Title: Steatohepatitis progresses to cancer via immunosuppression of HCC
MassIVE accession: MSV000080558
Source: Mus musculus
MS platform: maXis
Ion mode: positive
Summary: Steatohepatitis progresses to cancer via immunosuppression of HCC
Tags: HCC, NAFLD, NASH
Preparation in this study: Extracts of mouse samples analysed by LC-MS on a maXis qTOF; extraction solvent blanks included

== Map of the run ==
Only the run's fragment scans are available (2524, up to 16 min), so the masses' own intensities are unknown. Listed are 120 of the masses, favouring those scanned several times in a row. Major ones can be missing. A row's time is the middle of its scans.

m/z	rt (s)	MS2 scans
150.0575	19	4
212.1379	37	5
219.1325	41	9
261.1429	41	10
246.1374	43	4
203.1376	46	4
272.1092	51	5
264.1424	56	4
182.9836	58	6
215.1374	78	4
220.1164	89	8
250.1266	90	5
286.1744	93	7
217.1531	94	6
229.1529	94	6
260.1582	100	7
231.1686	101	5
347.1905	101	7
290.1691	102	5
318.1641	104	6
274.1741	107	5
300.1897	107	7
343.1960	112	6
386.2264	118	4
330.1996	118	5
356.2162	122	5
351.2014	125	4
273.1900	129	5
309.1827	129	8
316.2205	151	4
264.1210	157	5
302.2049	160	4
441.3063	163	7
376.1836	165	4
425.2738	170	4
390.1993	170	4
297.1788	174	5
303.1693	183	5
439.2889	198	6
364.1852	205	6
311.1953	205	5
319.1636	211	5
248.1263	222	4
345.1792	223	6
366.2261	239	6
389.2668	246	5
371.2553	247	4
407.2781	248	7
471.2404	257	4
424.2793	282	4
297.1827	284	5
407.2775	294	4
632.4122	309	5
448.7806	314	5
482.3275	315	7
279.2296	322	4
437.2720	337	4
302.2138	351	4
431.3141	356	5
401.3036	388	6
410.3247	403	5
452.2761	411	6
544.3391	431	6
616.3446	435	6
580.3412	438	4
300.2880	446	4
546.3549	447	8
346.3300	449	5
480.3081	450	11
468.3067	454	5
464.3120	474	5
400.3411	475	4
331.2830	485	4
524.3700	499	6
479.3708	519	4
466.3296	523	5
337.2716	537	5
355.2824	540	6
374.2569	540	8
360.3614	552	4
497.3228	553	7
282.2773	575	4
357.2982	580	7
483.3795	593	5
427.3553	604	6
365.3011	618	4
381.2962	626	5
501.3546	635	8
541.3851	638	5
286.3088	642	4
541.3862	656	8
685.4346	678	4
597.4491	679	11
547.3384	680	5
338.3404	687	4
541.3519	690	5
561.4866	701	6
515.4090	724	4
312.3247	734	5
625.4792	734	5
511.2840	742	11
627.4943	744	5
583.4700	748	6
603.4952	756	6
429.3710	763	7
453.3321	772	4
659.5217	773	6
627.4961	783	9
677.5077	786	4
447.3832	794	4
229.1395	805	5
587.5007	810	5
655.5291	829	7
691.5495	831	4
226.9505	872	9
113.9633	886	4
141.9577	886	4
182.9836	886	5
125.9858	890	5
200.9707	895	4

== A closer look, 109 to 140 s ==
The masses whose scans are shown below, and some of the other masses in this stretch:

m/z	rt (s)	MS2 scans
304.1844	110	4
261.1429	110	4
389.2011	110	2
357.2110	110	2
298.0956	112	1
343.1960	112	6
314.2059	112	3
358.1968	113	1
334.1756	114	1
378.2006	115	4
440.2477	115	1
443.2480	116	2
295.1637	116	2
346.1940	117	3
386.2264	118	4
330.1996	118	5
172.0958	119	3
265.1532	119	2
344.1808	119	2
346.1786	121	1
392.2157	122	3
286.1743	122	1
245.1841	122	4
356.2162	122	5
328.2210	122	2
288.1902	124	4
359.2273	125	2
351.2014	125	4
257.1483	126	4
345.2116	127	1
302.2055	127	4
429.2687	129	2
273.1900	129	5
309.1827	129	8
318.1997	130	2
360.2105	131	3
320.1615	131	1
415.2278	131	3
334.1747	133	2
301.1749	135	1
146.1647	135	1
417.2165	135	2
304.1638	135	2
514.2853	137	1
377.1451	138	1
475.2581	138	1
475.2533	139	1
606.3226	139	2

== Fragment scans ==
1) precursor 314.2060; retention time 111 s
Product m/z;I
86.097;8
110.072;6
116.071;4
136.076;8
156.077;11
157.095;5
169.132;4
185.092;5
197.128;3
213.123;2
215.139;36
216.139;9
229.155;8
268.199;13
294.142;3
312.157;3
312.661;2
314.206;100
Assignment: Likely formula C15H27N3O4 ([M+H]+, ion C15H28N3O4+).
Annotated peaks: 86.097: C5H12N+; 116.071: C5H10NO2+; 136.076: C8H10NO+; 169.132: C9H17N2O+; 185.092: C8H13N2O3+; 197.128: C10H17N2O2+; 213.123: C10H17N2O3+; 215.139: C10H19N2O3+; 216.139: C14H18NO+; 229.155: C11H21N2O3+; 268.199: C14H26N3O2+; 314.206: C15H28N3O4+ precursor

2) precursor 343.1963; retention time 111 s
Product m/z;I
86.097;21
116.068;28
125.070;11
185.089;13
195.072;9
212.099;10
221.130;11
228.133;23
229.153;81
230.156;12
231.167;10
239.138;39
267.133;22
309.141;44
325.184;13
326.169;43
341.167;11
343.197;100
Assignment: Best ion formula, uncertain: C15H27N4O5+.
Annotated peaks: 125.070: C6H9N2O+; 195.072: C4H11N4O5+; 228.133: C10H18N3O3+; 229.153: C11H21N2O3+; 239.138: C12H19N2O3+; 267.133: C13H19N2O4+; 325.184: C15H25N4O4+; 326.169: C15H24N3O5+; 343.197: C15H27N4O5+ precursor
Chance of each structure for C15H26N4O5 [M+H]+: Asn-Pro-Ile, CCC(C)C(NC(=O)C1CCCN1C(=O)C(N)CC(N)=O)C(=O)O (0.08); Asn-Leu-Pro, CC(C)CC(NC(=O)C(N)CC(N)=O)C(=O)N1CCCC1C(=O)O (0.05); not listed (0.87)

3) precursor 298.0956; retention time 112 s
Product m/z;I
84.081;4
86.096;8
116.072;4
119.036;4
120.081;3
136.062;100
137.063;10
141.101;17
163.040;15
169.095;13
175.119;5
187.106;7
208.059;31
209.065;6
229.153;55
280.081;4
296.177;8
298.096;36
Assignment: [M+H]+ of C11H15N5O3S, probably 5'-methylthioadenosine, CSCC1OC(n2cnc3c(N)ncnc32)C(O)C1O.
Annotated peaks: 86.096: C5H12N+; 136.062: C5H6N5+ protonated adenine; 141.101: C7H13N2O+; 169.095: C8H13N2O2+; 208.059: C11H6N5+; 298.096: C11H16N5O3S+ precursor
Chance of each structure for C11H15N5O3S [M+H]+: 5'-methylthioadenosine, CSCC1OC(n2cnc3c(N)ncnc32)C(O)C1O (0.77); CSC1C(O)C(CO)OC1n1cnc2c(N)ncnc21 (0.05); not listed (0.18)

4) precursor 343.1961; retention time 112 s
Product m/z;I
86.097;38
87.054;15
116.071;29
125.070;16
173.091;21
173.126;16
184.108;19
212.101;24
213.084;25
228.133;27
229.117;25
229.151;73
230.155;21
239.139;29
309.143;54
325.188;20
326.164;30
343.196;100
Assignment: Best ion formula, uncertain: C15H27N4O5+.
Annotated peaks: 86.097: C5H12N+; 87.054: C3H7N2O+; 116.071: C5H10NO2+; 125.070: C6H9N2O+; 173.091: C7H13N2O3+; 212.101: C9H14N3O3+; 213.084: C9H13N2O4+; 228.133: C10H18N3O3+; 229.117: C10H17N2O4+; 239.139: C12H19N2O3+; 325.188: C15H25N4O4+; 343.196: C15H27N4O5+ precursor
Chance of each structure for C15H26N4O5 [M+H]+: Asn-Pro-Ile, CCC(C)C(NC(=O)C1CCCN1C(=O)C(N)CC(N)=O)C(=O)O (0.15); Asn-Ile-Pro, CCC(C)C(NC(=O)C(N)CC(N)=O)C(=O)N1CCCC1C(=O)O (0.03); Asn-Leu-Pro, CC(C)CC(NC(=O)C(N)CC(N)=O)C(=O)N1CCCC1C(=O)O (0.03); not listed (0.79)

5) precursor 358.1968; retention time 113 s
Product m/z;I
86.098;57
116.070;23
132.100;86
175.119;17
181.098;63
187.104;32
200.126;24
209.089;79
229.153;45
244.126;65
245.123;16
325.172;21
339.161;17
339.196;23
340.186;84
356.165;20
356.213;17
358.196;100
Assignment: Likely formula C16H27N3O6 ([M+H]+, ion C16H28N3O6+).

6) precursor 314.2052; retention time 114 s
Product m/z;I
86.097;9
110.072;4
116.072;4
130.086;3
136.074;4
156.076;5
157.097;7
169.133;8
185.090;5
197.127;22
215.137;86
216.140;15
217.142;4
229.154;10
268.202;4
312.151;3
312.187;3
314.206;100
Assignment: Likely formula C15H27N3O4 ([M+H]+, ion C15H28N3O4+).
Annotated peaks: 86.097: C5H12N+; 136.074: C8H10NO+; 156.076: C6H10N3O2+; 157.097: C7H13N2O2+; 169.133: C9H17N2O+; 185.090: C8H13N2O3+; 197.127: C10H17N2O2+; 215.137: C10H19N2O3+; 229.154: C11H21N2O3+; 268.202: C14H26N3O2+; 314.206: C15H28N3O4+ precursor

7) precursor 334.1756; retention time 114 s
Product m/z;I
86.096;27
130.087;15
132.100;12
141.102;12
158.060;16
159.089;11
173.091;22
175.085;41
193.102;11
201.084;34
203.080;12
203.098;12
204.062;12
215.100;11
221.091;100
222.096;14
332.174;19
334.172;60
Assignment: Likely formula C17H23N3O4 ([M+H]+, ion C17H24N3O4+). This scan alone may not settle the call.
Annotated peaks: 86.096: C5H12N+; 130.087: C6H12NO2+; 141.102: C7H13N2O+; 158.060: C10H8NO+; 173.091: C7H13N2O3+; 175.085: C10H11N2O+; 203.080: C11H11N2O2+; 215.100: C9H15N2O4+; 221.091: C11H13N2O3+; 334.172: C17H24N3O4+ precursor

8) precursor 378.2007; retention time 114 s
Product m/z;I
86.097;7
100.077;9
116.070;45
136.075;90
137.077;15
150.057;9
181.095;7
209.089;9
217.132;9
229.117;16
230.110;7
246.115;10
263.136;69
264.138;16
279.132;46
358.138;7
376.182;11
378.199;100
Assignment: [M+H]+ of C19H27N3O5; a weak lead is Val-Tyr-Pro, CC(C)C(N)C(=O)NC(Cc1ccc(O)cc1)C(=O)N1CCCC1C(=O)O or something close to it.
Annotated peaks: 116.070: C5H10NO2+; 136.075: C8H10NO+; 181.095: C9H13N2O2+; 217.132: C13H17N2O+; 229.117: C10H17N2O4+; 246.115: C17H14N2+•; 263.136: C14H19N2O3+; 279.132: C14H19N2O4+; 378.199: C19H28N3O5+ precursor
Chance of each structure for C19H27N3O5 [M+H]+: Val-Tyr-Pro, CC(C)C(N)C(=O)NC(Cc1ccc(O)cc1)C(=O)N1CCCC1C(=O)O (0.13); NCCCCC(=O)NC(Cc1ccc(O)cc1)C(=O)N1CCCC1C(=O)O (in silico) (0.11); Tyr-Val-Pro, CC(C)C(NC(=O)C(N)Cc1ccc(O)cc1)C(=O)N1CCCC1C(=O)O (0.07); not listed (0.69)

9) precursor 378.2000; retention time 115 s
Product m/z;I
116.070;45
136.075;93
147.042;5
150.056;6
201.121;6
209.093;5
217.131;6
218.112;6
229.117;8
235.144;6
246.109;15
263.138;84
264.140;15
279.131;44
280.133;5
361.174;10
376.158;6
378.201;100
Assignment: [M+H]+ of C19H27N3O5; a weak lead is Val-Tyr-Pro, CC(C)C(N)C(=O)NC(Cc1ccc(O)cc1)C(=O)N1CCCC1C(=O)O or something close to it. Class: Carboxylic acids and derivatives.
Annotated peaks: 116.070: C5H10NO2+; 136.075: C8H10NO+; 201.121: C9H17N2O3+; 218.112: C8H16N3O4+; 229.117: C10H17N2O4+; 235.144: C13H19N2O2+; 246.109: C14H16NO3+; 263.138: C14H19N2O3+; 279.131: C14H19N2O4+; 361.174: C19H25N2O5+; 378.201: C19H28N3O5+ precursor
Chance of each structure for C19H27N3O5 [M+H]+: Val-Tyr-Pro, CC(C)C(N)C(=O)NC(Cc1ccc(O)cc1)C(=O)N1CCCC1C(=O)O (0.13); NCCCCC(=O)NC(Cc1ccc(O)cc1)C(=O)N1CCCC1C(=O)O (in silico) (0.11); Tyr-Val-Pro, CC(C)C(NC(=O)C(N)Cc1ccc(O)cc1)C(=O)N1CCCC1C(=O)O (0.07); not listed (0.69)

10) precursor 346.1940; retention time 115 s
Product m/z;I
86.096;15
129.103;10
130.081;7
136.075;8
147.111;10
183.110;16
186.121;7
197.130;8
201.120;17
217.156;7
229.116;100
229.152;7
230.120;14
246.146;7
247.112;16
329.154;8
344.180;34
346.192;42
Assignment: Likely formula C15H27N3O6 ([M+H]+, ion C15H28N3O6+).
Annotated peaks: 86.096: C5H12N+; 136.075: C8H10NO+; 229.116: C10H17N2O4+; 229.152: C11H21N2O3+; 346.192: C15H28N3O6+ precursor

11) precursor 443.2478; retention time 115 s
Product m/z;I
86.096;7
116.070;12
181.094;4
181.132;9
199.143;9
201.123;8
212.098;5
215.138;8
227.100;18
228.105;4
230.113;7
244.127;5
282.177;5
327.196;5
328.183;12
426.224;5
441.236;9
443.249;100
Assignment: Best ion formula, uncertain: C20H35N4O7+.
Annotated peaks: 86.096: C5H12N+; 116.070: C5H10NO2+; 181.132: C10H17N2O+; 199.143: C10H19N2O2+; 201.123: C9H17N2O3+; 215.138: C10H19N2O3+; 227.100: C10H15N2O4+; 230.113: C9H16N3O4+; 244.127: C10H18N3O4+; 328.183: C15H26N3O5+; 426.224: C20H32N3O7+; 443.249: C20H35N4O7+ precursor

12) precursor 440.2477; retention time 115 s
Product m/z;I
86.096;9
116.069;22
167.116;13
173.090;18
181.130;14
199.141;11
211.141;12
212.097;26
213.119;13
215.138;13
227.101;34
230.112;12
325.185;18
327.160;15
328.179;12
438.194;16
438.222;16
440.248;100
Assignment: Likely formula C20H33N5O6 ([M+H]+, ion C20H34N5O6+). This scan alone may not settle the call.
Annotated peaks: 86.096: C5H12N+; 116.069: C5H10NO2+; 167.116: C9H15N2O+; 173.090: C7H13N2O3+; 181.130: C8H15N5+•; 211.141: C9H17N5O+•; 213.119: C5H17N4O5+; 215.138: C10H19N2O3+; 227.101: C10H15N2O4+; 230.112: C9H16N3O4+; 325.185: C15H25N4O4+; 440.248: C20H34N5O6+ precursor

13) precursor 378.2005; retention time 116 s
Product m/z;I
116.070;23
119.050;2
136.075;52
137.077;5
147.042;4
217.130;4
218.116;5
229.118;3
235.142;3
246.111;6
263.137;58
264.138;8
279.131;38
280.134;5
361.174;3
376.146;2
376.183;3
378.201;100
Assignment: [M+H]+ of C19H27N3O5; a weak lead is Val-Tyr-Pro, CC(C)C(N)C(=O)NC(Cc1ccc(O)cc1)C(=O)N1CCCC1C(=O)O or something close to it. Class: Carboxylic acids and derivatives.
Annotated peaks: 116.070: C5H10NO2+; 136.075: C8H10NO+; 218.116: C13H16NO2+; 229.118: C10H17N2O4+; 235.142: C13H19N2O2+; 246.111: C14H16NO3+; 263.137: C14H19N2O3+; 279.131: C14H19N2O4+; 361.174: C19H25N2O5+; 378.201: C19H28N3O5+ precursor
Chance of each structure for C19H27N3O5 [M+H]+: Val-Tyr-Pro, CC(C)C(N)C(=O)NC(Cc1ccc(O)cc1)C(=O)N1CCCC1C(=O)O (0.13); NCCCCC(=O)NC(Cc1ccc(O)cc1)C(=O)N1CCCC1C(=O)O (in silico) (0.11); Tyr-Val-Pro, CC(C)C(NC(=O)C(N)Cc1ccc(O)cc1)C(=O)N1CCCC1C(=O)O (0.07); not listed (0.69)

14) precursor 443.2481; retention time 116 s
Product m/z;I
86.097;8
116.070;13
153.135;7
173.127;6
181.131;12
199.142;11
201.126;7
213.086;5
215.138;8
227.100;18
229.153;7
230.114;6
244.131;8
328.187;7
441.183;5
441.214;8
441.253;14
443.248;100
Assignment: Likely formula C20H34N4O7 ([M+H]+, ion C20H35N4O7+). This scan alone may not settle the call.
Annotated peaks: 86.097: C5H12N+; 116.070: C5H10NO2+; 173.127: C8H17N2O2+; 201.126: C14H17O+; 213.086: C9H13N2O4+; 215.138: C10H19N2O3+; 227.100: C10H15N2O4+; 229.153: C11H21N2O3+; 443.248: C20H35N4O7+ precursor

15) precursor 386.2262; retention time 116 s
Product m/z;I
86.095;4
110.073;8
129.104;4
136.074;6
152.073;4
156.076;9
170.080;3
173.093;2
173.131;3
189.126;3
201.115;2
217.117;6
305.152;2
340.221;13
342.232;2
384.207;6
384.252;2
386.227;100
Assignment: Best ion formula, uncertain: C18H32N3O6+. This scan alone may not settle the call.
Annotated peaks: 86.095: C5H12N+; 136.074: C8H10NO+; 156.076: C6H10N3O2+; 170.080: C8H12NO3+; 173.093: C10H11N3+•; 173.131: C13H17+; 189.126: C13H17O+; 201.115: C13H15NO+•; 217.117: C9H17N2O4+; 340.221: C17H30N3O4+; 386.227: C18H32N3O6+ precursor

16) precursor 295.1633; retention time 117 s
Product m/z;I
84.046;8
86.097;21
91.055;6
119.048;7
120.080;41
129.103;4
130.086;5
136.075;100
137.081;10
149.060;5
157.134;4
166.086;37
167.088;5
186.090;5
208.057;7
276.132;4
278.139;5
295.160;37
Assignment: C15H22N2O4, [M+H]+: H-Tyr-Leu-OH or an isomer (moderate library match). CC(C)CC(NC(=O)C(N)Cc1ccc(O)cc1)C(=O)O.
Annotated peaks: 86.097: C5H12N+; 119.048: C8H7O+; 120.080: C8H10N+; 129.103: C6H13N2O+; 130.086: C6H12NO2+; 136.075: C8H10NO+; 166.086: C9H12NO2+; 278.139: C15H20NO4+

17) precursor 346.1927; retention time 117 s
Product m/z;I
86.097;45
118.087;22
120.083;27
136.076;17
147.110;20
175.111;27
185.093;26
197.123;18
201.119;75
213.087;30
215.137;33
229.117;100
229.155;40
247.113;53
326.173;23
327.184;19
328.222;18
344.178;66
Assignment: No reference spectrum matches. No confident formula. Small ions: 136.076 C8H10NO+.

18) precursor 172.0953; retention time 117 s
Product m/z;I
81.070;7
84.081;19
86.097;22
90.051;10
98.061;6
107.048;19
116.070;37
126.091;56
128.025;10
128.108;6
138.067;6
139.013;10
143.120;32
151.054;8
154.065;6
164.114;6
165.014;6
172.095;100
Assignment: Likely formula C8H13NO3 ([M+H]+, ion C8H14NO3+). Class: Carboxylic acids and derivatives.
Annotated peaks: 81.070: C6H9+; 84.081: C5H10N+; 86.097: C5H12N+; 98.061: C5H8NO+; 107.048: C7H7O+; 116.070: C5H10NO2+; 126.091: C7H12NO+; 138.067: C8H10O2+•

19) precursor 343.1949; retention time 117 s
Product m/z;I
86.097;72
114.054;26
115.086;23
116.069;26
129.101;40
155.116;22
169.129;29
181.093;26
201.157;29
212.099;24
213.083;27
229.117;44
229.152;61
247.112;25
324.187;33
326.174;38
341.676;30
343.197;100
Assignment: Best ion formula, uncertain: C15H27N4O5+. This scan alone may not settle the call.
Annotated peaks: 114.054: C5H8NO2+; 115.086: C5H11N2O+; 116.069: C5H10NO2+; 129.101: C6H13N2O+; 229.117: C10H17N2O4+; 229.152: C11H21N2O3+; 343.197: C15H27N4O5+ precursor

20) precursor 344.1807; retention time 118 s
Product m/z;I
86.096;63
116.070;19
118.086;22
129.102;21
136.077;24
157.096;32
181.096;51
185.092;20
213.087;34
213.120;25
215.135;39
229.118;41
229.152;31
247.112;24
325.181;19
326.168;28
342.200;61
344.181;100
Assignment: Likely formula C15H25N3O6 ([M+H]+, ion C15H26N3O6+). This scan alone may not settle the call.
Annotated peaks: 86.096: C5H12N+; 116.070: C5H10NO2+; 118.086: C5H12NO2+; 129.102: C6H13N2O+; 157.096: C7H13N2O2+; 181.096: C9H13N2O2+; 185.092: C8H13N2O3+; 213.087: C9H13N2O4+; 229.118: C10H17N2O4+; 229.152: C11H21N2O3+; 326.168: C15H24N3O5+; 344.181: C15H26N3O6+ precursor
Chance of each structure for C15H25N3O6 [M+H]+: Glu-Val-Pro, CC(C)C(NC(=O)C(N)CCC(=O)O)C(=O)N1CCCC1C(=O)O (0.14); not listed (0.86)

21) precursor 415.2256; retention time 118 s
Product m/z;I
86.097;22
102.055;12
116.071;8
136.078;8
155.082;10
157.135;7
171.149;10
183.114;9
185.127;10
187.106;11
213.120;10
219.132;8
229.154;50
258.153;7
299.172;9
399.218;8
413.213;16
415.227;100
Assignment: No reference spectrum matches. No confident formula. Small ions: 171.149 C9H19N2O+, 116.071 C5H10NO2+, 102.055 C4H8NO2+.

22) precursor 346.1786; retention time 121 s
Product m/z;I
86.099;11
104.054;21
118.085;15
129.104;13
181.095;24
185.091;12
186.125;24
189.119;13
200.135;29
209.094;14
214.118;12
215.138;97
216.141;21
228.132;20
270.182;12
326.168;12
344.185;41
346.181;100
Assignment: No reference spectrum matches. No confident formula. Small ions: 118.085 C5H12NO2+.

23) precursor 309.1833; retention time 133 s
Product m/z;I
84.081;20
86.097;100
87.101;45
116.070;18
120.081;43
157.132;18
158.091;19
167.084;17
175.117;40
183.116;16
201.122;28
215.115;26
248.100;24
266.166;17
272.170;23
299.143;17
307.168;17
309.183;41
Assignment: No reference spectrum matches. No confident formula. Small ions: 120.081 C8H10N+, 116.070 C5H10NO2+, 86.097 C5H12N+, 84.081 C5H10N+.

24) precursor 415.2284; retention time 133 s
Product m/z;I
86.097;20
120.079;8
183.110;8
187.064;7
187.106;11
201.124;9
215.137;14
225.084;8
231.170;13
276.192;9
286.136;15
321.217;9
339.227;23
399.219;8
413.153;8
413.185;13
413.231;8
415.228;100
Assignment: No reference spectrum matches. No confident formula.

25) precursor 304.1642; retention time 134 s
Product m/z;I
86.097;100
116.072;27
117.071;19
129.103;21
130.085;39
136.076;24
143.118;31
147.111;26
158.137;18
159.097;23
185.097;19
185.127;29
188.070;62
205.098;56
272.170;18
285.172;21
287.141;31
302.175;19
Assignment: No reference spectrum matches. No confident formula. Small ions: 136.076 C8H10NO+, 86.097 C5H12N+.

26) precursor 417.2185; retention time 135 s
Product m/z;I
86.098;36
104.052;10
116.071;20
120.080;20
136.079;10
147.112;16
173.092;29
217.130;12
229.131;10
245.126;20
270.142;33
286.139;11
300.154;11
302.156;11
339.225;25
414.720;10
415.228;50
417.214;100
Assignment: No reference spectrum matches. No confident formula. Small ions: 120.080 C8H10N+, 116.071 C5H10NO2+.

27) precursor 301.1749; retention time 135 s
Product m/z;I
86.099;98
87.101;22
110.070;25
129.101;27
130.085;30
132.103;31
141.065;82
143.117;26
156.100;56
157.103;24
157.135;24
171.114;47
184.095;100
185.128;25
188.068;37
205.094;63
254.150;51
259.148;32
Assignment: Best ion formula, uncertain: C14H25N2O5+.
Annotated peaks: 129.101: C6H13N2O+; 130.085: C6H12NO2+; 141.065: C6H9N2O2+; 143.117: C7H15N2O+; 156.100: C8H14NO2+; 184.095: C9H14NO3+; 185.128: C9H17N2O2+

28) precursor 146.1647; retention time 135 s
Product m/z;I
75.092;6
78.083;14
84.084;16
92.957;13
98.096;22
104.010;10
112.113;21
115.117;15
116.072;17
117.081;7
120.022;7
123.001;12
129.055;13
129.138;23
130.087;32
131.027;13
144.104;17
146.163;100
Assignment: Likely formula C7H19N3 ([M+H]+, ion C7H20N3+). Some main peaks are unassigned, so the spectrum may be mixed.

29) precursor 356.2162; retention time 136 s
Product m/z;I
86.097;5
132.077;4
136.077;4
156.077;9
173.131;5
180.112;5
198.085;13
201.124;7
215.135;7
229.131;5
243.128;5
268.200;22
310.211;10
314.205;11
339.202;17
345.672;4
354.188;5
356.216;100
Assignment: Best ion formula, uncertain: C17H30N3O5+. This scan alone may not settle the call.

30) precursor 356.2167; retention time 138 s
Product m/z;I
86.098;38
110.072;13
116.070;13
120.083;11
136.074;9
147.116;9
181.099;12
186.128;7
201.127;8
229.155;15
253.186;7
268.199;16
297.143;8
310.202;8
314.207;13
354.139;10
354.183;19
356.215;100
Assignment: Best ion formula, uncertain: C17H30N3O5+. This spectrum alone may not be enough to confirm it.

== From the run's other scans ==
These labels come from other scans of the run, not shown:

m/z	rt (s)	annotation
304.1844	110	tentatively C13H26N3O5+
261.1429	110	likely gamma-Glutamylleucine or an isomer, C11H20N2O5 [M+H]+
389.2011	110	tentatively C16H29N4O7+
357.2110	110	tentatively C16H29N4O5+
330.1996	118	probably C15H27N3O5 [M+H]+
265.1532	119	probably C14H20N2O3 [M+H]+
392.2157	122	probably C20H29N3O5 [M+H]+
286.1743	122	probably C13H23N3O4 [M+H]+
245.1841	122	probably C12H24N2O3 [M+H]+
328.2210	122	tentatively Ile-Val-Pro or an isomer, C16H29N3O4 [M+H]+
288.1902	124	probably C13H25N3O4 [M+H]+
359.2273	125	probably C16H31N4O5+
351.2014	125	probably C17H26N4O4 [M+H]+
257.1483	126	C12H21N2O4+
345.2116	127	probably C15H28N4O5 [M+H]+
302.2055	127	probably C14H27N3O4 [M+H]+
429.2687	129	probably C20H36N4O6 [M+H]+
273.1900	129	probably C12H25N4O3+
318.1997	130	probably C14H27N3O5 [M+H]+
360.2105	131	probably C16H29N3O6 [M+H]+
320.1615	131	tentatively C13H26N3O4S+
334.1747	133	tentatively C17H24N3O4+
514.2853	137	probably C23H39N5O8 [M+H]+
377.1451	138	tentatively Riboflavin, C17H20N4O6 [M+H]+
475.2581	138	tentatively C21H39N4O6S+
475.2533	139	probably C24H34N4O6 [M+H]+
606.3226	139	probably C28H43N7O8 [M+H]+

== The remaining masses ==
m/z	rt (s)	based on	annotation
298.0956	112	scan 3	likely 5'-methylthioadenosine, C11H15N5O3S [M+H]+
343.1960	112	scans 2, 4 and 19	tentatively C15H27N4O5+
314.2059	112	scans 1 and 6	probably C15H27N3O4 [M+H]+
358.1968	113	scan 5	probably C16H27N3O6 [M+H]+
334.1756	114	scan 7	probably C17H23N3O4 [M+H]+
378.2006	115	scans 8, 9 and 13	tentatively Val-Tyr-Pro or an isomer, C19H27N3O5 [M+H]+
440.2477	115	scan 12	probably C20H33N5O6 [M+H]+
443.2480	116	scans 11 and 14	probably C20H34N4O7 [M+H]+
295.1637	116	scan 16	tentatively H-Tyr-Leu-OH or an isomer, C15H22N2O4 [M+H]+
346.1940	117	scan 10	probably C15H27N3O6 [M+H]+
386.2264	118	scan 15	tentatively C18H32N3O6+
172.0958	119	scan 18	probably C8H13NO3 [M+H]+
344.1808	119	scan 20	probably C15H25N3O6 [M+H]+
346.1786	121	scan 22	unknown
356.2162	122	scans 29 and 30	tentatively C17H30N3O5+
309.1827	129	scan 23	unknown
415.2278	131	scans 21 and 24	unknown
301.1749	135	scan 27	tentatively C14H25N2O5+
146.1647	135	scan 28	probably C7H19N3 [M+H]+ (the spectrum may be mixed)
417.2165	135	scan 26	unknown
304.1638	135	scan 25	unknown